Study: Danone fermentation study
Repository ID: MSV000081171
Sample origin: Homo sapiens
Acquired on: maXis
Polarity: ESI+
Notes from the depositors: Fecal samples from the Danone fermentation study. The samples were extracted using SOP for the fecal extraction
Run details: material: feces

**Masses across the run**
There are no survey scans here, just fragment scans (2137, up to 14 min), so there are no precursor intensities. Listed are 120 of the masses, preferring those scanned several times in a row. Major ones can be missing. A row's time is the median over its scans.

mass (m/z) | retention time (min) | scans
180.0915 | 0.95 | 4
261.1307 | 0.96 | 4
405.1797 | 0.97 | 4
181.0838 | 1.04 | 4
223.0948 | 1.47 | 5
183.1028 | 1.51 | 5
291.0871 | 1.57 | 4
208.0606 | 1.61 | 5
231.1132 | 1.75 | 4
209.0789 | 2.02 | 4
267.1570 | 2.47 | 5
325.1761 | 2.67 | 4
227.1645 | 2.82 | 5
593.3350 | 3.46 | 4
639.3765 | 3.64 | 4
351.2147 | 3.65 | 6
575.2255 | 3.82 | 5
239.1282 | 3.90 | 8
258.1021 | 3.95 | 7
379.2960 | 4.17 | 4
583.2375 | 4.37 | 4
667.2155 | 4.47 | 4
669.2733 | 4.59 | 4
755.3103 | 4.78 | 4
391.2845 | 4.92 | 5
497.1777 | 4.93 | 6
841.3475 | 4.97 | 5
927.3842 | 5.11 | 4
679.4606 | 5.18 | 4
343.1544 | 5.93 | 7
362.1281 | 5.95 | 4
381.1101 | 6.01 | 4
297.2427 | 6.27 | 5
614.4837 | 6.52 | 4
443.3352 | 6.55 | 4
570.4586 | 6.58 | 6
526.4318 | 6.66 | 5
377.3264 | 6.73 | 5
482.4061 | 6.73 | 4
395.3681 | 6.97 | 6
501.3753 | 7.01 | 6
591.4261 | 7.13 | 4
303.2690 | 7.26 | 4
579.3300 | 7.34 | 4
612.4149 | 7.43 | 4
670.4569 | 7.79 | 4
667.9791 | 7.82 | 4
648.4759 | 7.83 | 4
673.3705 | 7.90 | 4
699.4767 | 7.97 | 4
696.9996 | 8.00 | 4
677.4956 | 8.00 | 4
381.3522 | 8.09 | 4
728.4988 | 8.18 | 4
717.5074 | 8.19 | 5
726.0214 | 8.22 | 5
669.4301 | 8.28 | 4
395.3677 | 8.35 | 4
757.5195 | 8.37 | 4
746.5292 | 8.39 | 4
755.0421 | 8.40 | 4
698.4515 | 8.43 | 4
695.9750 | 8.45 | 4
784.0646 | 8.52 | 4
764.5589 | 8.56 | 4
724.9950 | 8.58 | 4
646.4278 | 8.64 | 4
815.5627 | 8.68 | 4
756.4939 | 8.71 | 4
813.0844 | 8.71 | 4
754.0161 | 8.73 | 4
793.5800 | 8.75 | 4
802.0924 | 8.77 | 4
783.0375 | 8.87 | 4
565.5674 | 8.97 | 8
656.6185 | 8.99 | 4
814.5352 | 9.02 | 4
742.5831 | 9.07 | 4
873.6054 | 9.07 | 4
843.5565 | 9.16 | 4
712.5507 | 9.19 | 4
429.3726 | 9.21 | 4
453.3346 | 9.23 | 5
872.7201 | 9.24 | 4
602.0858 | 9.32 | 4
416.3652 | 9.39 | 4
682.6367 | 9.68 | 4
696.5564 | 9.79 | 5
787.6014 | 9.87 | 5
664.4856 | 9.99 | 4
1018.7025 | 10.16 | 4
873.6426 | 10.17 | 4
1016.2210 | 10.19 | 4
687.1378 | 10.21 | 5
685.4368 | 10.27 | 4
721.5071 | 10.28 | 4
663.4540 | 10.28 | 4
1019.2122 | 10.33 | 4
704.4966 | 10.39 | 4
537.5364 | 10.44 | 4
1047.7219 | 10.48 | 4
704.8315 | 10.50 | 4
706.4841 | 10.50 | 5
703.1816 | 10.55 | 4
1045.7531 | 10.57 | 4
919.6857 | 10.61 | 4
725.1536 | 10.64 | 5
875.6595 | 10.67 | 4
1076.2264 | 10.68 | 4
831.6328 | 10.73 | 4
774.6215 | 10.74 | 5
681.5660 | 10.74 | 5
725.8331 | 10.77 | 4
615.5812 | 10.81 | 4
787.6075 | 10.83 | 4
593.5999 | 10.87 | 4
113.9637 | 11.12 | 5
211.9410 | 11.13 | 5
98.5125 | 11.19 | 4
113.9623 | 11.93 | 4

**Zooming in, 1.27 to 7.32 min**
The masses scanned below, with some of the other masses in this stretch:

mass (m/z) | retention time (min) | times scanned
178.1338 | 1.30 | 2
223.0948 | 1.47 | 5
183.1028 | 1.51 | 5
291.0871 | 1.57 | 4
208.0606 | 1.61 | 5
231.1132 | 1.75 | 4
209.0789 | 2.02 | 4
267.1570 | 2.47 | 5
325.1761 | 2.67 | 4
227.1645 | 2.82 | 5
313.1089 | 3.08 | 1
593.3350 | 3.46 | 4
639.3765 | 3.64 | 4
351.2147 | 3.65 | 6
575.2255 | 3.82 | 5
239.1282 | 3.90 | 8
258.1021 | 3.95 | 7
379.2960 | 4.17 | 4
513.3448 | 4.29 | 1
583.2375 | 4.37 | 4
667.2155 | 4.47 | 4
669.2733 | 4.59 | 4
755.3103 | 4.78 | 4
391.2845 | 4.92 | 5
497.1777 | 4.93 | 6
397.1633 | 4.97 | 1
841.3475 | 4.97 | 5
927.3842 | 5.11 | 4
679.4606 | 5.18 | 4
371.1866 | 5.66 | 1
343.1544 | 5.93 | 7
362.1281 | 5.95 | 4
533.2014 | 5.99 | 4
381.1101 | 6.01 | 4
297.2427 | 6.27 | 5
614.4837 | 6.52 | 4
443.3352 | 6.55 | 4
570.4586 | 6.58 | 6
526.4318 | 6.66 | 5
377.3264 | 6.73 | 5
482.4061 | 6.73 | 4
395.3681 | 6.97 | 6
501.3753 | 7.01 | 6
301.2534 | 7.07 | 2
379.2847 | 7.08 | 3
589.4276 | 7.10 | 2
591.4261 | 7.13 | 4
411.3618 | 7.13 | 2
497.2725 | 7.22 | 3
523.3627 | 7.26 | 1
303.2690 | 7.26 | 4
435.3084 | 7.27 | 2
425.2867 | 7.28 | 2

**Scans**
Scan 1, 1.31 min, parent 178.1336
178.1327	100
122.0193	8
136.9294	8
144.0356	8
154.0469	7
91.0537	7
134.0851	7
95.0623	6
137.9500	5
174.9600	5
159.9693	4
Tentative composition C10H16N3+.

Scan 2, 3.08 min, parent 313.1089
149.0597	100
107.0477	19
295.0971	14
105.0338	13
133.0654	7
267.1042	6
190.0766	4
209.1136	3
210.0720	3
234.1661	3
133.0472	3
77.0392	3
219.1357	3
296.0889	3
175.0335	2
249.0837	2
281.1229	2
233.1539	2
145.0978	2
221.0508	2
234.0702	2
Tentative composition C18H17O5+. This scan alone may not settle the call.
Assigned peaks:
m/z 105.0338 C7H5O+
m/z 133.0654 C9H9O+ (C9H8O4 lost)
m/z 149.0597 C9H9O2+ (C9H8O3 lost)
m/z 295.0971 C18H15O4+ (H2O lost)

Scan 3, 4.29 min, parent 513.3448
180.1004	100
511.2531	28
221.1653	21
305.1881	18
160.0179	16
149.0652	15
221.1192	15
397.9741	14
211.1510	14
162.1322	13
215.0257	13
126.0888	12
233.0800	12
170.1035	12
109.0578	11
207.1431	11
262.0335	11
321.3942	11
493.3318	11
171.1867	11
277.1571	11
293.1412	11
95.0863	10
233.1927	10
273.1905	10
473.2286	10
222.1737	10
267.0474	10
Small ions: 170.1035 C6H12N5O+, 95.0863 C7H11+. Formula: undetermined. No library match.

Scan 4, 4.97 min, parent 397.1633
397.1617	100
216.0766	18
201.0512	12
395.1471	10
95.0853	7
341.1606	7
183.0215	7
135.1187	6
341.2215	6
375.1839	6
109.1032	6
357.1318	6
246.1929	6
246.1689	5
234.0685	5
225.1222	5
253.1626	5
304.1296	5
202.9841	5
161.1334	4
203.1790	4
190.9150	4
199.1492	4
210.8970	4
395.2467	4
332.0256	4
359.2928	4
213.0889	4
Small ions: 161.1334 C12H17+, 95.0853 C7H11+. Formula: undetermined. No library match.

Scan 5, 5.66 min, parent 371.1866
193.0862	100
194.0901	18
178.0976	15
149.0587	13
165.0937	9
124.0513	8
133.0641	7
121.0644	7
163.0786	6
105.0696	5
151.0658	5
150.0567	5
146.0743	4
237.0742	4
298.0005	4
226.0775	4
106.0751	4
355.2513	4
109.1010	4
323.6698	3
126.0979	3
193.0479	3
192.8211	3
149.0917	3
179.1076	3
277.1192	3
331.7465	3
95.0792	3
Tentative composition C22H27O5+.
Assigned peaks:
m/z 105.0696 C8H9+
m/z 121.0644 C8H9O+
m/z 133.0641 C9H9O+
m/z 193.0862 C11H13O3+ (C11H14O2 lost)

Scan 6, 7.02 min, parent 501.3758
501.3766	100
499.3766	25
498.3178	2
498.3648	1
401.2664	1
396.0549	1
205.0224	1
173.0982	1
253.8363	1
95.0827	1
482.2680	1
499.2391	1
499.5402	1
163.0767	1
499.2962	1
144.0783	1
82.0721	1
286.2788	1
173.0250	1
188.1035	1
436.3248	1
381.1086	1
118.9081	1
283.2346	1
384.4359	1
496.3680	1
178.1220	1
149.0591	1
Tentative composition C26H54NaO7+. This ion alone may not settle the call.

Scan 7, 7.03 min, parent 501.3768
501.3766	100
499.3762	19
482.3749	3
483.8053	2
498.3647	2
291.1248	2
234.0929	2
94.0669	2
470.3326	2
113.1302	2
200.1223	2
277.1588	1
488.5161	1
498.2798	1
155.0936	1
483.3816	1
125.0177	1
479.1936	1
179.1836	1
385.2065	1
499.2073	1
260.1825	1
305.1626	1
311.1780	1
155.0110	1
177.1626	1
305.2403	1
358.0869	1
Tentative composition C26H54NaO7+. This ion alone may not settle the call.

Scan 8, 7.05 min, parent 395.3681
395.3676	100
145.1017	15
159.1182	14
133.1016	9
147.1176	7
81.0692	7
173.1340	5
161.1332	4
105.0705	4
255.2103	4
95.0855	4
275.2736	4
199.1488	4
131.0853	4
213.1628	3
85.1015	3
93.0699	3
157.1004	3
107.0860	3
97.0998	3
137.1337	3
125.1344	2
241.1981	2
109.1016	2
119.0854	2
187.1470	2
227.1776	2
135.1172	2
Tentative composition C29H47+. Class: Steroids and steroid derivatives.
Chance of each structure:
Ikshusterol, CCC(CCC(C)C1CCC2C3C(O)C=C4CC(O)CCC4(C)C3CCC12C)C(C)C as [M+H-2H2O]+ (19%)
Stigmast-4-ene-3,6-diol, CCC(CCC(C)C1CCC2C3CC(O)C4=CC(O)CCC4(C)C3CCC12C)C(C)C as [M+H-2H2O]+ (4%)
CCC(CCC(C)C1CCC2C3C=CC4=CC=CCC4(C)C3CCC12C)C(C)C as [M+H]+ (4%)
something else (73%)
Assigned peaks:
m/z 81.0692 C6H9+
m/z 85.1015 C6H13+
m/z 93.0699 C7H9+
m/z 95.0855 C7H11+
m/z 105.0705 C8H9+
m/z 107.0860 C8H11+
m/z 109.1016 C8H13+
m/z 119.0854 C9H11+
m/z 131.0853 C10H11+
m/z 133.1016 C10H13+
m/z 135.1172 C10H15+
m/z 145.1017 C11H13+
m/z 147.1176 C11H15+
m/z 157.1004 C12H13+
m/z 161.1332 C12H17+
m/z 199.1488 C15H19+ (C14H28 lost)
m/z 255.2103 C19H27+ (C10H20 lost)
m/z 275.2736 C20H35+ (C9H12 lost)
m/z 395.3676 C29H47+ (precursor)

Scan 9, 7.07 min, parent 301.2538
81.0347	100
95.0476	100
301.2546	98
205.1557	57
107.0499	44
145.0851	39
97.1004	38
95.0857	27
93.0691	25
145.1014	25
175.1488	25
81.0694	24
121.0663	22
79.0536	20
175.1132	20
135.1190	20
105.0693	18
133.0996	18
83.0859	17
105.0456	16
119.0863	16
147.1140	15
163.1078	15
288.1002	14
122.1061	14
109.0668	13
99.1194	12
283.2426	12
Ion formula C21H33O+; adduct and structure open. This scan alone may not settle the call.

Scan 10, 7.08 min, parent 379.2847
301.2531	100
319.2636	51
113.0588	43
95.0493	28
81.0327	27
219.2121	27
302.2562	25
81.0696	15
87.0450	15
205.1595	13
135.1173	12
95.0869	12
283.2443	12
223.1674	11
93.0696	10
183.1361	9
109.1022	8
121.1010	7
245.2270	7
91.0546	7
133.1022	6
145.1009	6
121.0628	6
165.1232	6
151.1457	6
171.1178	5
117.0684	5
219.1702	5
[M+H]+ of C23H38O4; a weak lead is Persenone A, CCCCCC=CCC=CCCCCCC=CC(=O)CC(O)COC(C)=O or something close to it.
Assigned peaks:
m/z 81.0327 C5H5O+
m/z 81.0696 C6H9+
m/z 87.0450 C4H7O2+
m/z 91.0546 C7H7+
m/z 93.0696 C7H9+
m/z 95.0493 C6H7O+
m/z 109.1022 C8H13+
m/z 121.1010 C9H13+
m/z 133.1022 C10H13+
m/z 135.1173 C10H15+
m/z 145.1009 C11H13+
m/z 171.1178 C13H15+
m/z 205.1595 C14H21O+ (C9H18O3 lost)
m/z 245.2270 C18H29+ (C5H10O4 lost)
m/z 301.2531 C21H33O+ (C2H6O3 lost)
m/z 319.2636 C21H35O2+ (C2H4O2 lost)

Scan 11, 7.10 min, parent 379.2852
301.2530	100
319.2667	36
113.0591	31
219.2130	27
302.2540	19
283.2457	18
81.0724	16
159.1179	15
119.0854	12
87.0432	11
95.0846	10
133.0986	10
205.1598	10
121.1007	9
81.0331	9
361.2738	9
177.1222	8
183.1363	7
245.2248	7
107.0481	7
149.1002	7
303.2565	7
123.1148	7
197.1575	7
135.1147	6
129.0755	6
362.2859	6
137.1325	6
Ion C23H39O4+, likely [M+H]+ of C23H38O4; structure open. This scan alone may not settle the call.
Chance of each structure for C23H38O4 [M+H]+:
Persenone A, CCCCCC=CCC=CCCCCCC=CC(=O)CC(O)COC(C)=O (39%)
something else (61%)
Assigned peaks:
m/z 81.0331 C5H5O+
m/z 87.0432 C4H7O2+
m/z 113.0591 C6H9O2+
m/z 119.0854 C9H11+
m/z 121.1007 C9H13+
m/z 137.1325 C10H17+
m/z 159.1179 C12H15+
m/z 205.1598 C14H21O+ (C9H18O3 lost)
m/z 301.2530 C21H33O+ (C2H6O3 lost)
m/z 361.2738 C23H37O3+ (H2O lost)

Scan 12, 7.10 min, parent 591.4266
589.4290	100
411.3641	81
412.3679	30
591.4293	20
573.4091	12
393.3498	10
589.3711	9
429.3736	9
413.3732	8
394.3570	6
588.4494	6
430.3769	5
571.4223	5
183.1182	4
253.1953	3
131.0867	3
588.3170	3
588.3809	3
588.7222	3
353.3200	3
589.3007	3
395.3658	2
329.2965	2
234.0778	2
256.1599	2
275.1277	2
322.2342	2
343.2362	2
Tentative composition C35H59O7+.

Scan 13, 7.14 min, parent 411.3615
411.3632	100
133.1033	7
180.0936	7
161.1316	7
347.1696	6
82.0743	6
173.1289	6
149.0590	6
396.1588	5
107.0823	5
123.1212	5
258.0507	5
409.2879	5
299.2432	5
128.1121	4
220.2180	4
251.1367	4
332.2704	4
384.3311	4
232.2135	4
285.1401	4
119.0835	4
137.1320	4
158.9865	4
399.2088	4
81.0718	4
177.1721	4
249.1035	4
Tentative composition C29H47O+. This scan alone may not settle the call.

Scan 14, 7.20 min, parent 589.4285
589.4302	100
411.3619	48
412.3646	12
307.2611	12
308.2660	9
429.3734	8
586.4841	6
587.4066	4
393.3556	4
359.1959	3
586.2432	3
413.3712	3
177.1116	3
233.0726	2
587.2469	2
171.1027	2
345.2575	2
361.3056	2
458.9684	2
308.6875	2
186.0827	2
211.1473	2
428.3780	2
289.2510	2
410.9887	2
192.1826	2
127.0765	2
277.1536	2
Formula: undetermined. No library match.

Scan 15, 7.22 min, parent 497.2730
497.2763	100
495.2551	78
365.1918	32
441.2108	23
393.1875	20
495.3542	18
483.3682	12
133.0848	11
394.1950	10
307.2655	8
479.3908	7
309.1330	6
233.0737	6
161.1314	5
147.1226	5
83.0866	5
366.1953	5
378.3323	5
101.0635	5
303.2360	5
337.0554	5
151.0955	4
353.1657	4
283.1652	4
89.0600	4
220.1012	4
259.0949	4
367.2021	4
Losses from the precursor: C4H8 to 441.2108. Small ions: 89.0600 C4H9O2+. Formula: undetermined. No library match.

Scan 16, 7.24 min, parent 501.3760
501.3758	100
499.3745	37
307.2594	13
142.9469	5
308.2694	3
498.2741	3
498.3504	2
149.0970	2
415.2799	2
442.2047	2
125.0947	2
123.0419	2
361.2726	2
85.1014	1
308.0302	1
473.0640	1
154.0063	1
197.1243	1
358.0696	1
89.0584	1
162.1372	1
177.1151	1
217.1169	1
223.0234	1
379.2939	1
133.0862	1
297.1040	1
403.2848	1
Tentative composition C26H54NaO7+. This ion alone may not settle the call.

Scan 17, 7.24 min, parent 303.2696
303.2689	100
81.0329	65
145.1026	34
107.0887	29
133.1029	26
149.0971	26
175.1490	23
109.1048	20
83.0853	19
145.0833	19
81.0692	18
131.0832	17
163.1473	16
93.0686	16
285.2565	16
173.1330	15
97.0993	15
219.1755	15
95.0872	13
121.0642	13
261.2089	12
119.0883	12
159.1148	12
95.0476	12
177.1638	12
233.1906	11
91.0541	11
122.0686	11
Tentative composition C21H35O+.

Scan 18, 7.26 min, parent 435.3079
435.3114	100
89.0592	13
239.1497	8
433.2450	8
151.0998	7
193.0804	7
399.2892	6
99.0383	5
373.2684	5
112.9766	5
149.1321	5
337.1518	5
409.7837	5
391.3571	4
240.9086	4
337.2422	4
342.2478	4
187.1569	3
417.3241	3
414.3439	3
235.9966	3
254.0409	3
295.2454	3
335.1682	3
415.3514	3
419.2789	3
Small ions: 149.1321 C11H17+, 89.0592 C4H9O2+. Formula: undetermined. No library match.

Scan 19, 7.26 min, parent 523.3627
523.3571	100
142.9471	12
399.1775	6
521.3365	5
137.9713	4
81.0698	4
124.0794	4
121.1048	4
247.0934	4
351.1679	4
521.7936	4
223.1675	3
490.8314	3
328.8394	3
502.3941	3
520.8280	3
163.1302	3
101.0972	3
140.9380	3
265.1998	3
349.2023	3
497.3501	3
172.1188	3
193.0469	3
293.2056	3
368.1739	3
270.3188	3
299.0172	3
Small ions: 172.1188 C6H14N5O+, 81.0698 C6H9+. Formula: undetermined. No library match.

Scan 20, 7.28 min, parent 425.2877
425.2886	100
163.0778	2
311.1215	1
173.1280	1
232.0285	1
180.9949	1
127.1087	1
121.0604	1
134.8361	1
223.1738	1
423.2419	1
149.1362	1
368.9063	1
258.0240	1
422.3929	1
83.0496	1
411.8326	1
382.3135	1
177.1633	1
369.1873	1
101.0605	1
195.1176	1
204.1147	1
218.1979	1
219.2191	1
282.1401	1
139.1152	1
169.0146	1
Tentative composition C22H42NaO6+. This scan alone may not settle the call.

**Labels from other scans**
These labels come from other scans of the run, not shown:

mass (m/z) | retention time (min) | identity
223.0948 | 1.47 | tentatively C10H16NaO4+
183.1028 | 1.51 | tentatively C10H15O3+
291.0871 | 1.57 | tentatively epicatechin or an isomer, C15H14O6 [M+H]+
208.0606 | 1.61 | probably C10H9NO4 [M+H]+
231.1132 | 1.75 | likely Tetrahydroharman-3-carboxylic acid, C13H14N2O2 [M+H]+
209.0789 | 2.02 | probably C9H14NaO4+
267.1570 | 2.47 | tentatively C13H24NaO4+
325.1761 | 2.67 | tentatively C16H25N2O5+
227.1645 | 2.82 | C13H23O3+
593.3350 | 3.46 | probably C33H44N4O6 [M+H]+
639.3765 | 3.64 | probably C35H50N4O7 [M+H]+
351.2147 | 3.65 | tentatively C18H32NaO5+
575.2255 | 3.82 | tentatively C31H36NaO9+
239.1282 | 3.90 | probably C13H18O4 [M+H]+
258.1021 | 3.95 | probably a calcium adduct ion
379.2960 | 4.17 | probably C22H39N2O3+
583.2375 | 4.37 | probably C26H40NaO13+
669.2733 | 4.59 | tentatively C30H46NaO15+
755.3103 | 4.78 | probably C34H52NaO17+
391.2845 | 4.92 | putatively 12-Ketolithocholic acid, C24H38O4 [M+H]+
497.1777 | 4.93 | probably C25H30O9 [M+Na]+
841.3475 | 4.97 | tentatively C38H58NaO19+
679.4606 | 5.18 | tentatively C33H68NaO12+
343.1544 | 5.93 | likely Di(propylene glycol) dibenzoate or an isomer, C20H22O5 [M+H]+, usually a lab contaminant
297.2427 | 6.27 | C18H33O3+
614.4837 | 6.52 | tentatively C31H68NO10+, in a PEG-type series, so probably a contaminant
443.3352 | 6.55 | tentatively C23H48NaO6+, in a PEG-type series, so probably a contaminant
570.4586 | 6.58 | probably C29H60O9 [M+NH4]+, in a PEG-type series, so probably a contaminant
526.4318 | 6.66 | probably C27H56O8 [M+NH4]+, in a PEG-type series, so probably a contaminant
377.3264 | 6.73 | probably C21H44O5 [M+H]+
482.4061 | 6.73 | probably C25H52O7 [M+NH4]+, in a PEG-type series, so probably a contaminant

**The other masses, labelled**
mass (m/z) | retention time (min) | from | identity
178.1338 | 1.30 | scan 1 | tentatively C10H16N3+
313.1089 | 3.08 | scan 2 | tentatively C18H17O5+
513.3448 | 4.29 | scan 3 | unknown
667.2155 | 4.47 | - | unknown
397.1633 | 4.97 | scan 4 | unknown
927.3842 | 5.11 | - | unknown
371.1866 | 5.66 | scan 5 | tentatively C22H27O5+
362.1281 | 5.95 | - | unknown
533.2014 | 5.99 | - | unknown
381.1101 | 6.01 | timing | probably [M+K]+ of the molecule that gives 343.1544 (likely Di(propylene glycol) dibenzoate or an isomer), usually a lab contaminant
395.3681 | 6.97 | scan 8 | tentatively C29H47+
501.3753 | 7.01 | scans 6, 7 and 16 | tentatively C26H54NaO7+
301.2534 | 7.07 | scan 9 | probably C21H33O+
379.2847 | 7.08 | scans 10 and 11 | tentatively Persenone A or an isomer, C23H38O4 [M+H]+
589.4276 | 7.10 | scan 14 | unknown
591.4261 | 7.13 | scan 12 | tentatively C35H59O7+
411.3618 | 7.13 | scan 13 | tentatively C29H47O+
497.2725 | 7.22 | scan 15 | unknown
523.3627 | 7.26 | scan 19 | unknown
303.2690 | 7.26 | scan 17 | tentatively C21H35O+
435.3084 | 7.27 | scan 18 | unknown
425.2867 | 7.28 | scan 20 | tentatively C22H42NaO6+

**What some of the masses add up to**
- At 5.93 min, 2 masses probably come from one molecule, likely Di(propylene glycol) dibenzoate or an isomer (C20H22O5), usually a lab contaminant: 343.1544 [M+H]+ and 381.1101 [M+K]+.